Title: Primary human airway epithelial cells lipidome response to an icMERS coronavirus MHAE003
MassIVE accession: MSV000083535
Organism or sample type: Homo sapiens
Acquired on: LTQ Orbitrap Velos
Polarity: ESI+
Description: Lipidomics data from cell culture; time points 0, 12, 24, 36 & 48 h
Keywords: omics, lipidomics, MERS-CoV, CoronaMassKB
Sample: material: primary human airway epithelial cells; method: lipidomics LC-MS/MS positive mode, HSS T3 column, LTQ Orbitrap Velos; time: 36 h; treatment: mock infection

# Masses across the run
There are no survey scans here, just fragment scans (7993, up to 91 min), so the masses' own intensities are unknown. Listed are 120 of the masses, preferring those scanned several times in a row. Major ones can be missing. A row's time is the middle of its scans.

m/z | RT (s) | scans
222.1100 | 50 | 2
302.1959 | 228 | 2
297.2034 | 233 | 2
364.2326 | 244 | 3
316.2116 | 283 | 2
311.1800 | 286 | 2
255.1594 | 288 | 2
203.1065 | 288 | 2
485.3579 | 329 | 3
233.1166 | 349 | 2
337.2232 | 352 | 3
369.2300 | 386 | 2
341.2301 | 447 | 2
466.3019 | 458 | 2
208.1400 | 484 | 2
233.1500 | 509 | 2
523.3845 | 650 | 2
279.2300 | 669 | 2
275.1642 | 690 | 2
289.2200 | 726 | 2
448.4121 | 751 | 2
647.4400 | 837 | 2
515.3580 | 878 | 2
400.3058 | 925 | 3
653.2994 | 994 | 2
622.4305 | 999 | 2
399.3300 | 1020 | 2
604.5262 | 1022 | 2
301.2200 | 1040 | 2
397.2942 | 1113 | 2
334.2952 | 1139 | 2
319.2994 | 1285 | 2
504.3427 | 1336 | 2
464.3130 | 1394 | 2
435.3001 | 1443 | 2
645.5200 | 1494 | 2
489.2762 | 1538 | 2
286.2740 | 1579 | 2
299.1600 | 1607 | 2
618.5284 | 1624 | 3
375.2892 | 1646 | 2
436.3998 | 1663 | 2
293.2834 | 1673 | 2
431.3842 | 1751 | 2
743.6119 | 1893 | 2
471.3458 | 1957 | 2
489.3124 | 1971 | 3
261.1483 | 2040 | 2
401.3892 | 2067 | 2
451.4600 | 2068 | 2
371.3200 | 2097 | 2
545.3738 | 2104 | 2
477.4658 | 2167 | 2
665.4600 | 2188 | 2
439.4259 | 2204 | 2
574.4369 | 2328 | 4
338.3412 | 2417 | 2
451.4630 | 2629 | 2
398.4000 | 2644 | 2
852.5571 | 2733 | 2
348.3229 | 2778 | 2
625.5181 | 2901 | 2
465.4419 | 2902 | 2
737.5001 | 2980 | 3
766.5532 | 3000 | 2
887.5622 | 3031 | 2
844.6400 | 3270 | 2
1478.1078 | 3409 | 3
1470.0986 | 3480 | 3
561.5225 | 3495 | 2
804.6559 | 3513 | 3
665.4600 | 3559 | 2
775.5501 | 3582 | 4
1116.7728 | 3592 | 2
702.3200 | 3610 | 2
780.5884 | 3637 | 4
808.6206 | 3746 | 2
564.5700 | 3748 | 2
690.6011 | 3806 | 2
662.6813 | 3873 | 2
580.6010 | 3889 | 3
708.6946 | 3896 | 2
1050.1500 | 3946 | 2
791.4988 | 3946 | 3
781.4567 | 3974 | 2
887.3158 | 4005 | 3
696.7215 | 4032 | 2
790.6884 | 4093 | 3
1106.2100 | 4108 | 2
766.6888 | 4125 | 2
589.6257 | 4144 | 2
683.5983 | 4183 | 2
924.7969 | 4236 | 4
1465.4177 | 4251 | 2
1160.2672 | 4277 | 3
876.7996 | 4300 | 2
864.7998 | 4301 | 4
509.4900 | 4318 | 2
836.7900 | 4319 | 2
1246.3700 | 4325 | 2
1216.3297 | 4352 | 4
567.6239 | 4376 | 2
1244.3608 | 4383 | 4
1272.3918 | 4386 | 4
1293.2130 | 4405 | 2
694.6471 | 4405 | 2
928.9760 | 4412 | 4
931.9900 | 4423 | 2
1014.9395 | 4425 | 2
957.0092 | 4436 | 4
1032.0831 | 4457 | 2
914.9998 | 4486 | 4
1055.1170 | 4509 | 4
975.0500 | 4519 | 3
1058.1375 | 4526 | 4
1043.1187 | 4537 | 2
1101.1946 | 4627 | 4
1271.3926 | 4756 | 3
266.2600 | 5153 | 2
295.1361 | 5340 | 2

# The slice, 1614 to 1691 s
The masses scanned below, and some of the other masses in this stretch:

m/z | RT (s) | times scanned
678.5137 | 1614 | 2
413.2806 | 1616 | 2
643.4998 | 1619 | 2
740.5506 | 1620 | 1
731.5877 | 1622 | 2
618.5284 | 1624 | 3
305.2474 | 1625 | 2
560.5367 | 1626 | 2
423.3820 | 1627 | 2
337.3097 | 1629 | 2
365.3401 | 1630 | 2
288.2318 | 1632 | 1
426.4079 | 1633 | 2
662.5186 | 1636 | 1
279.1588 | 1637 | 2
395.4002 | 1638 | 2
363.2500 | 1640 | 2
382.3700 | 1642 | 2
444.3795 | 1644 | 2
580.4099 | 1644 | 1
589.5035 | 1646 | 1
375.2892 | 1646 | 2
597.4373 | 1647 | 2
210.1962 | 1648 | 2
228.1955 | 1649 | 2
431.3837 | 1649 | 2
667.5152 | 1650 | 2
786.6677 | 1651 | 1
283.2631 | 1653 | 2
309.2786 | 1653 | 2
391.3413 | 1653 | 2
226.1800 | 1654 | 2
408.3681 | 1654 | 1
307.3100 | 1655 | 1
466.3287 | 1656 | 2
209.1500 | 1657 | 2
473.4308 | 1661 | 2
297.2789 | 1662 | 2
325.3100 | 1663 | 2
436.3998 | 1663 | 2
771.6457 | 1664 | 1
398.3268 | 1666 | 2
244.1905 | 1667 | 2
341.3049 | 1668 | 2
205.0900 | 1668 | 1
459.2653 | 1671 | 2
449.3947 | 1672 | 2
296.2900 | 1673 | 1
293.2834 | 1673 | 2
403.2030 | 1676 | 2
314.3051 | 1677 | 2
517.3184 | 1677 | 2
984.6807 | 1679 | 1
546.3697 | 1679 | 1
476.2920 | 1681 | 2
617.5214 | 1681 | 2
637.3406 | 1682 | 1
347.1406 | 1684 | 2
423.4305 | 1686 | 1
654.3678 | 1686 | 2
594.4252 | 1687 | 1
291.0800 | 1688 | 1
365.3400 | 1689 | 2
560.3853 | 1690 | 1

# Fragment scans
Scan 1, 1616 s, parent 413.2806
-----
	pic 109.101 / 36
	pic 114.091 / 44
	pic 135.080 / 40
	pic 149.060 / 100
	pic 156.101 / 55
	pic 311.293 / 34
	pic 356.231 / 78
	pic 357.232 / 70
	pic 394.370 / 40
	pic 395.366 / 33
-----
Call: Small ions: 109.101 C8H13+.

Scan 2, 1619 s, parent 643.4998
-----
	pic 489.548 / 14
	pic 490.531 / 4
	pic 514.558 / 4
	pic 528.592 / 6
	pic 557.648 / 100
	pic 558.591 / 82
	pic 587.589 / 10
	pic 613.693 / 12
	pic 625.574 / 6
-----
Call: Likely inorganic or metal-containing ion. A better scan would help confirm this.

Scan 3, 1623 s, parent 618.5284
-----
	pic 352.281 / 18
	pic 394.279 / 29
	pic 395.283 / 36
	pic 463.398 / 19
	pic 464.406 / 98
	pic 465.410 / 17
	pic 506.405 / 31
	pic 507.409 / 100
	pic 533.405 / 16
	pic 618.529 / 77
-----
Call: Likely inorganic or metal-containing ion. A better scan would help confirm this.

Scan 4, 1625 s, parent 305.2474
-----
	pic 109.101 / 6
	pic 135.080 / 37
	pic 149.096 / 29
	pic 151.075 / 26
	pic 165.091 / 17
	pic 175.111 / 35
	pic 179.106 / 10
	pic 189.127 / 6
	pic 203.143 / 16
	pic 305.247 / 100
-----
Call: Ion formula C20H33O2+; adduct and structure open.
Fragment ions: 109.101 C8H13+ (C12H20O2 lost); 135.080 C9H11O+ (C11H22O lost); 149.096 C10H13O+ (C10H20O lost); 151.075 C9H11O2+ (C11H22 lost); 165.091 C10H13O2+ (C10H20 lost); 175.111 C12H15O+ (C8H18O lost); 179.106 C11H15O2+ (C9H18 lost); 189.127 C13H17O+ (C7H16O lost); 203.143 C14H19O+ (C6H14O lost); 305.247 C20H33O2+ precursor

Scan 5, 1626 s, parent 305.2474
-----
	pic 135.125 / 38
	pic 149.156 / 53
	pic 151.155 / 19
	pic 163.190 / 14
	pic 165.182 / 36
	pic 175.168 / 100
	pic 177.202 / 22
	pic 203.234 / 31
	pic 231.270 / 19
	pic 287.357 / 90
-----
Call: Ion formula C20H33O2+; adduct and structure open. A better scan would help confirm this. Much of the strong signal is not assigned to this ion.

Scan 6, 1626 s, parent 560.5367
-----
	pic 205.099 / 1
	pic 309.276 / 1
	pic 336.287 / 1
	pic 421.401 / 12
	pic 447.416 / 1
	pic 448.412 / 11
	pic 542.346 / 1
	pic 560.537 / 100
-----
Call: Candidate ion formulas, none certain: C37H70NO2+, score 0.76. Assuming C37H70NO2+: assigned ions: 448.412 C29H54NO2+, 447.416 C30H55O2+, 421.401 C28H53O2+, 336.287 C21H38NO2+.

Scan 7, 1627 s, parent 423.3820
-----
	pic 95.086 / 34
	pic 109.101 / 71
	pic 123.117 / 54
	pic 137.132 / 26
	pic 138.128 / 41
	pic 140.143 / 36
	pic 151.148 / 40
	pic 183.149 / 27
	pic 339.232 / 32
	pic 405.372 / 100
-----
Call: Likely formula C27H50O3 ([M+H]+, ion C27H51O3+).
Fragment ions: 95.086 C7H11+; 109.101 C8H13+; 123.117 C9H15+; 137.132 C10H17+; 151.148 C11H19+; 405.372 C27H49O2+ (H2O lost)

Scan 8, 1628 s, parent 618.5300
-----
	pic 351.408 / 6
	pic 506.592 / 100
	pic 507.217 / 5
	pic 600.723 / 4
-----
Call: Likely inorganic or metal-containing ion. A better scan would help confirm this.

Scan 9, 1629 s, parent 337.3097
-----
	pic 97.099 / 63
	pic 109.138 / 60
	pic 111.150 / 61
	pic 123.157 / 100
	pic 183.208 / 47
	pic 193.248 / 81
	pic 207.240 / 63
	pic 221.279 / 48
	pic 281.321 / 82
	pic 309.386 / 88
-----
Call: Ion formula C22H41O2+; adduct and structure open. A better scan would help confirm this. Much of the strong signal is not assigned to this ion.

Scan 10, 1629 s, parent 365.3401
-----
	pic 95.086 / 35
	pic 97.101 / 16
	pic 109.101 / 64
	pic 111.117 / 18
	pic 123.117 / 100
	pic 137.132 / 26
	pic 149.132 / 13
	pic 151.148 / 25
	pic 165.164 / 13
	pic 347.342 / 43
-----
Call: Likely formula C24H44O2 ([M+H]+, ion C24H45O2+).
Fragment ions: 95.086 C7H11+; 97.101 C7H13+; 109.101 C8H13+; 111.117 C8H15+; 123.117 C9H15+; 137.132 C10H17+; 149.132 C11H17+; 151.148 C11H19+; 165.164 C12H21+

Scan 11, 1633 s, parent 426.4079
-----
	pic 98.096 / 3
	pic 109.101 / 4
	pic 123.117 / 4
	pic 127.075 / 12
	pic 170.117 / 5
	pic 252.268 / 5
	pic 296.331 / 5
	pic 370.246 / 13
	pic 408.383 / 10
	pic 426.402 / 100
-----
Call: Small ions: 123.117 C9H15+, 98.096 C6H12N+.

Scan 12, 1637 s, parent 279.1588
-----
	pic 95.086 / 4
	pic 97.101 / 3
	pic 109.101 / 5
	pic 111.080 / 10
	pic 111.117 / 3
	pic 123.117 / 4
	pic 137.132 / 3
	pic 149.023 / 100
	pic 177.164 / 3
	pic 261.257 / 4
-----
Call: Likely formula C16H22O4 ([M+H]+, ion C16H23O4+). Class: Benzene and substituted derivatives.
Fragment ions: 95.086 C7H11+ (C9H12O4 lost); 109.101 C8H13+ (C8H10O4 lost); 111.080 C7H11O+ (C9H12O3 lost); 149.023 C8H5O3+ (C8H18O lost)
Possible structures for C16H22O4 [M+H]+ (probability): 0.17 Dibutyl phthalate, CCCCOC(=O)c1ccccc1C(=O)OCCCC; 0.10 Diisobutyl phthalate, CC(C)COC(=O)c1ccccc1C(=O)OCC(C)C; 0.10 Octyl hydrogen phthalate, CCCCCCCCOC(=O)c1ccccc1C(=O)O; 0.06 MEHP, CCCCC(CC)COC(=O)c1ccccc1C(=O)O; 0.57 not listed

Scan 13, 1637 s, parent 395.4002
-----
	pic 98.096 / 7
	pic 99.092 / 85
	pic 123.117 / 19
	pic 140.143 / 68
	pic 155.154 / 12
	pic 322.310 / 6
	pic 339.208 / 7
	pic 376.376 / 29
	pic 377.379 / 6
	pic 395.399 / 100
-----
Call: Ion formula probably C25H51N2O+.
Fragment ions: 98.096 C6H12N+; 99.092 C5H11N2+; 123.117 C9H15+; 140.143 C9H18N+; 155.154 C9H19N2+; 322.310 C21H40NO+ (C4H11N lost); 395.399 C25H51N2O+ precursor

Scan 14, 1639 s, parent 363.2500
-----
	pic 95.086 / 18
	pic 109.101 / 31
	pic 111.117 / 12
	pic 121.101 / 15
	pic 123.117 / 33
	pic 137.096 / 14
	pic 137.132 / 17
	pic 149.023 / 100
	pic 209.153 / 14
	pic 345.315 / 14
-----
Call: Likely formula C22H34O4 ([M+H]+, ion C22H35O4+). Class: Benzene and substituted derivatives.
Fragment ions: 95.086 C7H11+; 109.101 C8H13+; 111.117 C8H15+; 121.101 C9H13+; 123.117 C9H15+; 137.096 C9H13O+; 137.132 C10H17+; 149.023 C8H5O3+; 209.153 C13H21O2+ (C9H14O2 lost)

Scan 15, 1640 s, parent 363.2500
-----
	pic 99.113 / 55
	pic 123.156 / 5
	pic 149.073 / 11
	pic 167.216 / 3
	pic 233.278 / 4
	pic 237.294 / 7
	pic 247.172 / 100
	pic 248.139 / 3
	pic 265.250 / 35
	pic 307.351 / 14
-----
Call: Ion formula C22H35O4+; adduct and structure open. A better scan would help confirm this. Much of the strong signal is not assigned to this ion.

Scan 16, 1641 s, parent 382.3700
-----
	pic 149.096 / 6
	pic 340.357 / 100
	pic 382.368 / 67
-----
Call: Ion formula probably C24H48NO2+.
Fragment ions: 149.096 C10H13O+; 340.357 C22H46NO+ (C2H2O lost); 382.368 C24H48NO2+ precursor
Possible structures for C24H47NO2 [M+H]+ (probability): 0.15 CCCCCCCCCCCCCCCCCCCCCC(=O)NC(C)=O (in silico); 0.85 not listed

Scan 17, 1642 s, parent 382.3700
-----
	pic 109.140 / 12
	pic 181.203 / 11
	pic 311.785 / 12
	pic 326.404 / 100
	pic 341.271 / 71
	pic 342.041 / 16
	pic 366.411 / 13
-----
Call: Ion formula probably C24H48NO2+. A better scan would help confirm this. Much of the strong signal is not assigned to this ion.

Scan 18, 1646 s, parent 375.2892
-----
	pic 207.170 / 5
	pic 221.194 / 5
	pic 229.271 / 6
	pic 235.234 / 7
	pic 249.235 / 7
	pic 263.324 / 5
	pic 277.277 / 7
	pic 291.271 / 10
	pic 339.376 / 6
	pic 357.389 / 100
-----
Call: Ion formula probably C24H39O3+. A better scan would help confirm this. Much of the strong signal is not assigned to this ion.

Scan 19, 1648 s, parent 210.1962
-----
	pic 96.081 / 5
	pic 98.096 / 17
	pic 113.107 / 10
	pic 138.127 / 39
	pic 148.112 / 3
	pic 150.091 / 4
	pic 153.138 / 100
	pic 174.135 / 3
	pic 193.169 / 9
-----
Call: Likely formula C12H23N3 ([M+H]+, ion C12H24N3+).
Fragment ions: 96.081 C6H10N+ (C6H14N2 lost); 98.096 C6H12N+ (C6H12N2 lost); 113.107 C6H13N2+ (C6H11N lost); 138.127 C9H16N+ (C3H8N2 lost); 153.138 C9H17N2+ (C3H7N lost); 193.169 C12H21N2+ (NH3 lost)

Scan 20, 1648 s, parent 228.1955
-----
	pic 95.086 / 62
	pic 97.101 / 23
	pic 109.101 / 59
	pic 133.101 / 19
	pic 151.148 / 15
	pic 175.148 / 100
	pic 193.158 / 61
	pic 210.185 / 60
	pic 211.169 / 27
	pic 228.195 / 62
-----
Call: Ion formula C13H26NO2+; adduct and structure open. Class: Fatty Acyls.
Fragment ions: 95.086 C7H11+ (C6H15NO2 lost); 97.101 C7H13+ (C6H13NO2 lost); 109.101 C8H13+ (C5H13NO2 lost); 133.101 C10H13+; 151.148 C11H19+ (C2H7NO2 lost); 175.148 C13H19+ (2 H2O + NH3 lost); 193.158 C13H21O+ (H2O + NH3 lost); 210.185 C13H24NO+ (H2O lost); 211.169 C13H23O2+ (NH3 lost); 228.195 C13H26NO2+ precursor

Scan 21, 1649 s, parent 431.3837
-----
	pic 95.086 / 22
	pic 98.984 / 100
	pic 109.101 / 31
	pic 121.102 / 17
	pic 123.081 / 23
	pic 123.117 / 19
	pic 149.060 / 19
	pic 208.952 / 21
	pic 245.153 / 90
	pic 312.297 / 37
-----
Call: Small ions: 123.117 C9H15+, 121.102 C9H13+, 109.101 C8H13+, 95.086 C7H11+.

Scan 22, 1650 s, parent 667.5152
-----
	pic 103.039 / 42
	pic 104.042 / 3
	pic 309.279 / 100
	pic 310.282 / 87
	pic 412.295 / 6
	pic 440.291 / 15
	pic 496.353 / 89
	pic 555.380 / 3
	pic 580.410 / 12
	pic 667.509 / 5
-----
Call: Likely inorganic or metal-containing ion. A better scan would help confirm this.

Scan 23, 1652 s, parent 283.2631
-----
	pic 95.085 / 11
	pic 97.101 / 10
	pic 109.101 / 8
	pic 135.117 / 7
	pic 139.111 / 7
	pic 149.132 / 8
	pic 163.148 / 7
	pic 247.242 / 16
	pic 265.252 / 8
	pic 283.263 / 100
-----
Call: Likely formula C18H34O2 ([M+H]+, ion C18H35O2+).
Fragment ions: 95.085 C7H11+ (C11H24O2 lost); 97.101 C7H13+ (C11H22O2 lost); 109.101 C8H13+ (C10H22O2 lost); 135.117 C10H15+; 139.111 C9H15O+ (C9H20O lost); 149.132 C11H17+; 247.242 C18H31+ (2 H2O lost); 265.252 C18H33O+ (H2O lost); 283.263 C18H35O2+ precursor

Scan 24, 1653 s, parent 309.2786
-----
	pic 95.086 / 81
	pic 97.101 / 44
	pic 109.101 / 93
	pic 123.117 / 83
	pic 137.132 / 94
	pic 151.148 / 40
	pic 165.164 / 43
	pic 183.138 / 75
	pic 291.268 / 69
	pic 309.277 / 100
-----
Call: Ion formula C20H37O2+; adduct and structure open.
Fragment ions: 95.086 C7H11+; 97.101 C7H13+; 109.101 C8H13+; 123.117 C9H15+ (C11H22O2 lost); 137.132 C10H17+ (C10H20O2 lost); 151.148 C11H19+ (C9H18O2 lost); 165.164 C12H21+ (C8H16O2 lost); 183.138 C11H19O2+ (C9H18 lost); 291.268 C20H35O+ (H2O lost); 309.277 C20H37O2+ precursor

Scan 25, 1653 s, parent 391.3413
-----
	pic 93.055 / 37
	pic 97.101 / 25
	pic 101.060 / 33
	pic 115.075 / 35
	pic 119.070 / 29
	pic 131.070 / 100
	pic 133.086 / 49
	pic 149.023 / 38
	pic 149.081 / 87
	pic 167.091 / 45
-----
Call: Likely formula C22H46O5 ([M+H]+, ion C22H47O5+).
Fragment ions: 93.055 C3H9O3+; 97.101 C7H13+; 101.060 C5H9O2+; 115.075 C6H11O2+; 119.070 C5H11O3+; 131.070 C6H11O3+; 149.081 C6H13O4+; 167.091 C6H15O5+
Possible structures for C22H46O5 [M+H]+ (probability): 0.26 CC(C)CCCC(C)CCCC(C)CCCOCC(O)COCC(O)CO; 0.14 3-(3-hexadecoxy-2-hydroxypropoxy)propane-1,2-diol, CCCCCCCCCCCCCCCCOCC(O)COCC(O)CO; 0.60 not listed

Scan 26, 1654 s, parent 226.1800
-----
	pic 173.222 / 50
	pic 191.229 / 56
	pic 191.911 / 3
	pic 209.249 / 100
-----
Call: Ion formula C13H24NO2+; adduct and structure open. A better scan would help confirm this. Much of the strong signal is not assigned to this ion.

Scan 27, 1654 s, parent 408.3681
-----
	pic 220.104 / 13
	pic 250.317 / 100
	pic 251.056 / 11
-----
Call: Ion formula C22H50NO5+; adduct and structure open. Another ion of the same compound would help confirm this. Much of the strong signal is not assigned to this ion.

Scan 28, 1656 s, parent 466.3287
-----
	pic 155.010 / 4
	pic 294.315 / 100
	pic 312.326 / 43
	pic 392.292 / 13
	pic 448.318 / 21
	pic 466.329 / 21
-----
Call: Likely formula C23H48NO6P ([M+H]+, ion C23H49NO6P+). Class: Glycerophospholipids.
Fragment ions: 155.010 C3H8O5P+; 294.315 C20H40N+ (C3H9O6P lost); 312.326 C20H42NO+ (C3H7O5P lost); 392.292 C20H43NO4P+ (C3H6O2 lost); 448.318 C23H47NO5P+ (H2O lost); 466.329 C23H49NO6P+ precursor

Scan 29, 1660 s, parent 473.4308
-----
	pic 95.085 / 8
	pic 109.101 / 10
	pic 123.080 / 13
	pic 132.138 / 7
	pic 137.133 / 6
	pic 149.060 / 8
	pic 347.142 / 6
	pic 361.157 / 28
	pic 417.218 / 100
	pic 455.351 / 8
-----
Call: Small ions: 137.133 C10H17+, 132.138 C7H18NO+, 109.101 C8H13+, 95.085 C7H11+.

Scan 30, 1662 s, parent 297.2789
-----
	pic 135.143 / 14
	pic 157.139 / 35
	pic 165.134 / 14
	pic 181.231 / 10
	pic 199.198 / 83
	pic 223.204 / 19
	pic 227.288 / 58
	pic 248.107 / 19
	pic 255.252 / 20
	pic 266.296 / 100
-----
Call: Ion formula C19H37O2+; adduct and structure open. A better scan would help confirm this. Much of the strong signal is not assigned to this ion.

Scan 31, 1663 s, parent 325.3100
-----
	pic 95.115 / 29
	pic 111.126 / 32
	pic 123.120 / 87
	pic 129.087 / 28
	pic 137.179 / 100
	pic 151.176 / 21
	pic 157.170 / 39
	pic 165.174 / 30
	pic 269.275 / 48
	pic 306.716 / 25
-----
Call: Ion formula C21H41O2+; adduct and structure open. A better scan would help confirm this. Much of the strong signal is not assigned to this ion.

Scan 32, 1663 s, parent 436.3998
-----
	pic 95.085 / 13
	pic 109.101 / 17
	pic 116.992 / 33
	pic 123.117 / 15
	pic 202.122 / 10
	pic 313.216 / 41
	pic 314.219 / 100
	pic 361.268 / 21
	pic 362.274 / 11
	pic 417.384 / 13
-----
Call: Small ions: 123.117 C9H15+, 109.101 C8H13+, 95.085 C7H11+.

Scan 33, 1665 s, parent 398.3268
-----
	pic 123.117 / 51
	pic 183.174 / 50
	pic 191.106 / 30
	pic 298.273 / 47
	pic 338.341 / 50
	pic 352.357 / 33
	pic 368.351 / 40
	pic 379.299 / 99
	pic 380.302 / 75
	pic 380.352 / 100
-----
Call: Small ions: 123.117 C9H15+.

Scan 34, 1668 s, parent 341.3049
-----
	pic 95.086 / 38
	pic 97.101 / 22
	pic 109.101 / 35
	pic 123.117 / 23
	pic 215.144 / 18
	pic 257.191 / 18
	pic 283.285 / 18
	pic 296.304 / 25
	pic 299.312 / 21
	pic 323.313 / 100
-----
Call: Ion formula probably C21H41O3+.

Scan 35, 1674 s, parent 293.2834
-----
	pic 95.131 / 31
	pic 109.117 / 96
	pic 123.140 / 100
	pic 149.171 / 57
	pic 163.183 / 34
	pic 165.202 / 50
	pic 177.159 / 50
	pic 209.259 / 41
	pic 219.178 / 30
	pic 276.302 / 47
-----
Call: Ion formula C20H37O+; adduct and structure open. A better scan would help confirm this. Much of the strong signal is not assigned to this ion.

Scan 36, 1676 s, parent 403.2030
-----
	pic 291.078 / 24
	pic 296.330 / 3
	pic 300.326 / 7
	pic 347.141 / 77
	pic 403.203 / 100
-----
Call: Ion formula probably C23H32O4P+.
Fragment ions: 291.078 C15H16O4P+ (C8H16 lost); 347.141 C19H24O4P+ (C4H8 lost); 403.203 C23H32O4P+ precursor
Possible structures for C23H31O4P [M+H]+ (probability): 0.46 Cc1cc2c(c(C(C)(C)C)c1)OP(=O)(O)Oc1c(cc(C)cc1C(C)(C)C)C2; 0.54 not listed

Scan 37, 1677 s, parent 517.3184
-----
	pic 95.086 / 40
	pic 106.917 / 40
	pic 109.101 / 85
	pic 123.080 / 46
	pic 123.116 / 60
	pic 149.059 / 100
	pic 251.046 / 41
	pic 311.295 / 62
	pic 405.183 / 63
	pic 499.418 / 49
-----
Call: Small ions: 109.101 C8H13+, 95.086 C7H11+.

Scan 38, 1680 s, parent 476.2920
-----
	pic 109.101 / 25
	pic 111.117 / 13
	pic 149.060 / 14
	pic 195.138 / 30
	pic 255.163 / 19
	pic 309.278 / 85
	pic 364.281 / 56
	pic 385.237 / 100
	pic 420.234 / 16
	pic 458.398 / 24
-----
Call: Small ions: 111.117 C8H15+, 109.101 C8H13+.

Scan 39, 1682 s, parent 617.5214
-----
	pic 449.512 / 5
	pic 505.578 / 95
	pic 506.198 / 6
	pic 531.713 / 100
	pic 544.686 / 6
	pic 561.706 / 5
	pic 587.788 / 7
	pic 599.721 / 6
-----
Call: Likely inorganic or metal-containing ion. A better scan would help confirm this.

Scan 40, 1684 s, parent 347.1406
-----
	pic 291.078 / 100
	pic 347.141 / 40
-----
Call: Ion formula probably C19H24O4P+. May be an in-source fragment.
Fragment ions: 291.078 C15H16O4P+ (C4H8 lost); 347.141 C19H24O4P+ precursor

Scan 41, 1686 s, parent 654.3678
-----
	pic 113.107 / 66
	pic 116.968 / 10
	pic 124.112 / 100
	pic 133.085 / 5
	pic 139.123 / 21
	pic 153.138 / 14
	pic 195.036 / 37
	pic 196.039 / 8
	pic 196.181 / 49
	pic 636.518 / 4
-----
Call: Small ions: 139.123 C8H15N2+, 124.112 C8H14N+, 113.107 C6H13N2+.

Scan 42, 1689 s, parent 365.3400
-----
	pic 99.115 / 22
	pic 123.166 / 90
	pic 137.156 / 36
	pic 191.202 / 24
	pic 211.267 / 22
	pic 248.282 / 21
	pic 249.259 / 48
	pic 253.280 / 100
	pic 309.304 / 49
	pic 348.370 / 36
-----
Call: Ion formula C24H45O2+; adduct and structure open. A better scan would help confirm this. Much of the strong signal is not assigned to this ion.

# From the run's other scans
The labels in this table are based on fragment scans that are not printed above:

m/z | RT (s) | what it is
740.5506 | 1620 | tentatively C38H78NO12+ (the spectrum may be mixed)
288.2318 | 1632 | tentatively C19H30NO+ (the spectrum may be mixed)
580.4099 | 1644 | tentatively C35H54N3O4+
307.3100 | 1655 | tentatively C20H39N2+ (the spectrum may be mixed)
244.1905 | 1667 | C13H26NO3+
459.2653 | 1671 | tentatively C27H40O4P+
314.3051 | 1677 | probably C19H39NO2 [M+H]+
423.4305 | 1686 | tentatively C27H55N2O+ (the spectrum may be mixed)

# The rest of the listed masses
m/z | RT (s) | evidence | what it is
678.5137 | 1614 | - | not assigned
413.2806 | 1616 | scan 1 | not assigned
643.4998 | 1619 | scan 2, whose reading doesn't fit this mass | not assigned
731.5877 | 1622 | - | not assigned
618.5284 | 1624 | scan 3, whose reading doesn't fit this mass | not assigned
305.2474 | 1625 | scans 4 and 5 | C20H33O2+
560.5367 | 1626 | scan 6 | not assigned
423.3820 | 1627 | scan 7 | probably C27H50O3 [M+H]+
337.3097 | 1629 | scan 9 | probably C22H41O2+ (the spectrum may be mixed)
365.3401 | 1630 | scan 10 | probably C24H44O2 [M+H]+
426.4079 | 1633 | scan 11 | not assigned
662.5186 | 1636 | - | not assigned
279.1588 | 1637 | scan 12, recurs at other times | probably C16H22O4 [M+H]+ (perhaps background, or a peak's tail)
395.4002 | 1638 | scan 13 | tentatively C25H51N2O+
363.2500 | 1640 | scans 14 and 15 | probably C22H34O4 [M+H]+
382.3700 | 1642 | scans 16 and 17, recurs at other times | tentatively C24H48NO2+ (perhaps background, or a peak's tail)
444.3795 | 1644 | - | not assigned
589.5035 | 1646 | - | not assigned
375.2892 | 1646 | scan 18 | tentatively C24H39O3+ (the spectrum may be mixed)
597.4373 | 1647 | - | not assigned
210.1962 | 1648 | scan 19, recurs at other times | probably C12H23N3 [M+H]+ (perhaps background, or a peak's tail)
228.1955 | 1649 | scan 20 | C13H26NO2+
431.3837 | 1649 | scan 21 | not assigned
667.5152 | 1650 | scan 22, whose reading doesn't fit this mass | not assigned
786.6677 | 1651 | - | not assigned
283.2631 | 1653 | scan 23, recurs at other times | probably C18H34O2 [M+H]+ (perhaps background, or a peak's tail)
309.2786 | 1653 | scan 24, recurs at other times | C20H37O2+ (perhaps background, or a peak's tail)
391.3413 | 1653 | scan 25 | probably C22H46O5 [M+H]+
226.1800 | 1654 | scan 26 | probably C13H24NO2+ (the spectrum may be mixed)
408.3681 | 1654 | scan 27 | probably C22H50NO5+ (the spectrum may be mixed)
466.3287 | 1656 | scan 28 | probably C23H48NO6P [M+H]+
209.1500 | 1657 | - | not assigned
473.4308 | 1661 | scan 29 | not assigned
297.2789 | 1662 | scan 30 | probably C19H37O2+ (the spectrum may be mixed)
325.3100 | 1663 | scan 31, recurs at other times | probably C21H41O2+ (the spectrum may be mixed) (perhaps background, or a peak's tail)
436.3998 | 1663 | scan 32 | not assigned
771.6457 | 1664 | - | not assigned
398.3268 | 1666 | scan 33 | not assigned
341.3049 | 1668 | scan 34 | tentatively C21H41O3+
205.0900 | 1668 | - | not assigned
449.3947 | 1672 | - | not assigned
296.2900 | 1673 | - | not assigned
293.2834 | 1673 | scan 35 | probably C20H37O+ (the spectrum may be mixed)
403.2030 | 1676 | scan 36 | tentatively C23H32O4P+
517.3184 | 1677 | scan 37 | not assigned
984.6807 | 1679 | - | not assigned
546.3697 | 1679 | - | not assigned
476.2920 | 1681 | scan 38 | not assigned
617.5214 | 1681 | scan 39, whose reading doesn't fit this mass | not assigned
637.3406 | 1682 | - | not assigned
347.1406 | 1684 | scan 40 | tentatively C19H24O4P+
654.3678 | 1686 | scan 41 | not assigned
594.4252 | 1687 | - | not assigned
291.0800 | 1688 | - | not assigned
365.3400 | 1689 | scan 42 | probably C24H45O2+ (the spectrum may be mixed)
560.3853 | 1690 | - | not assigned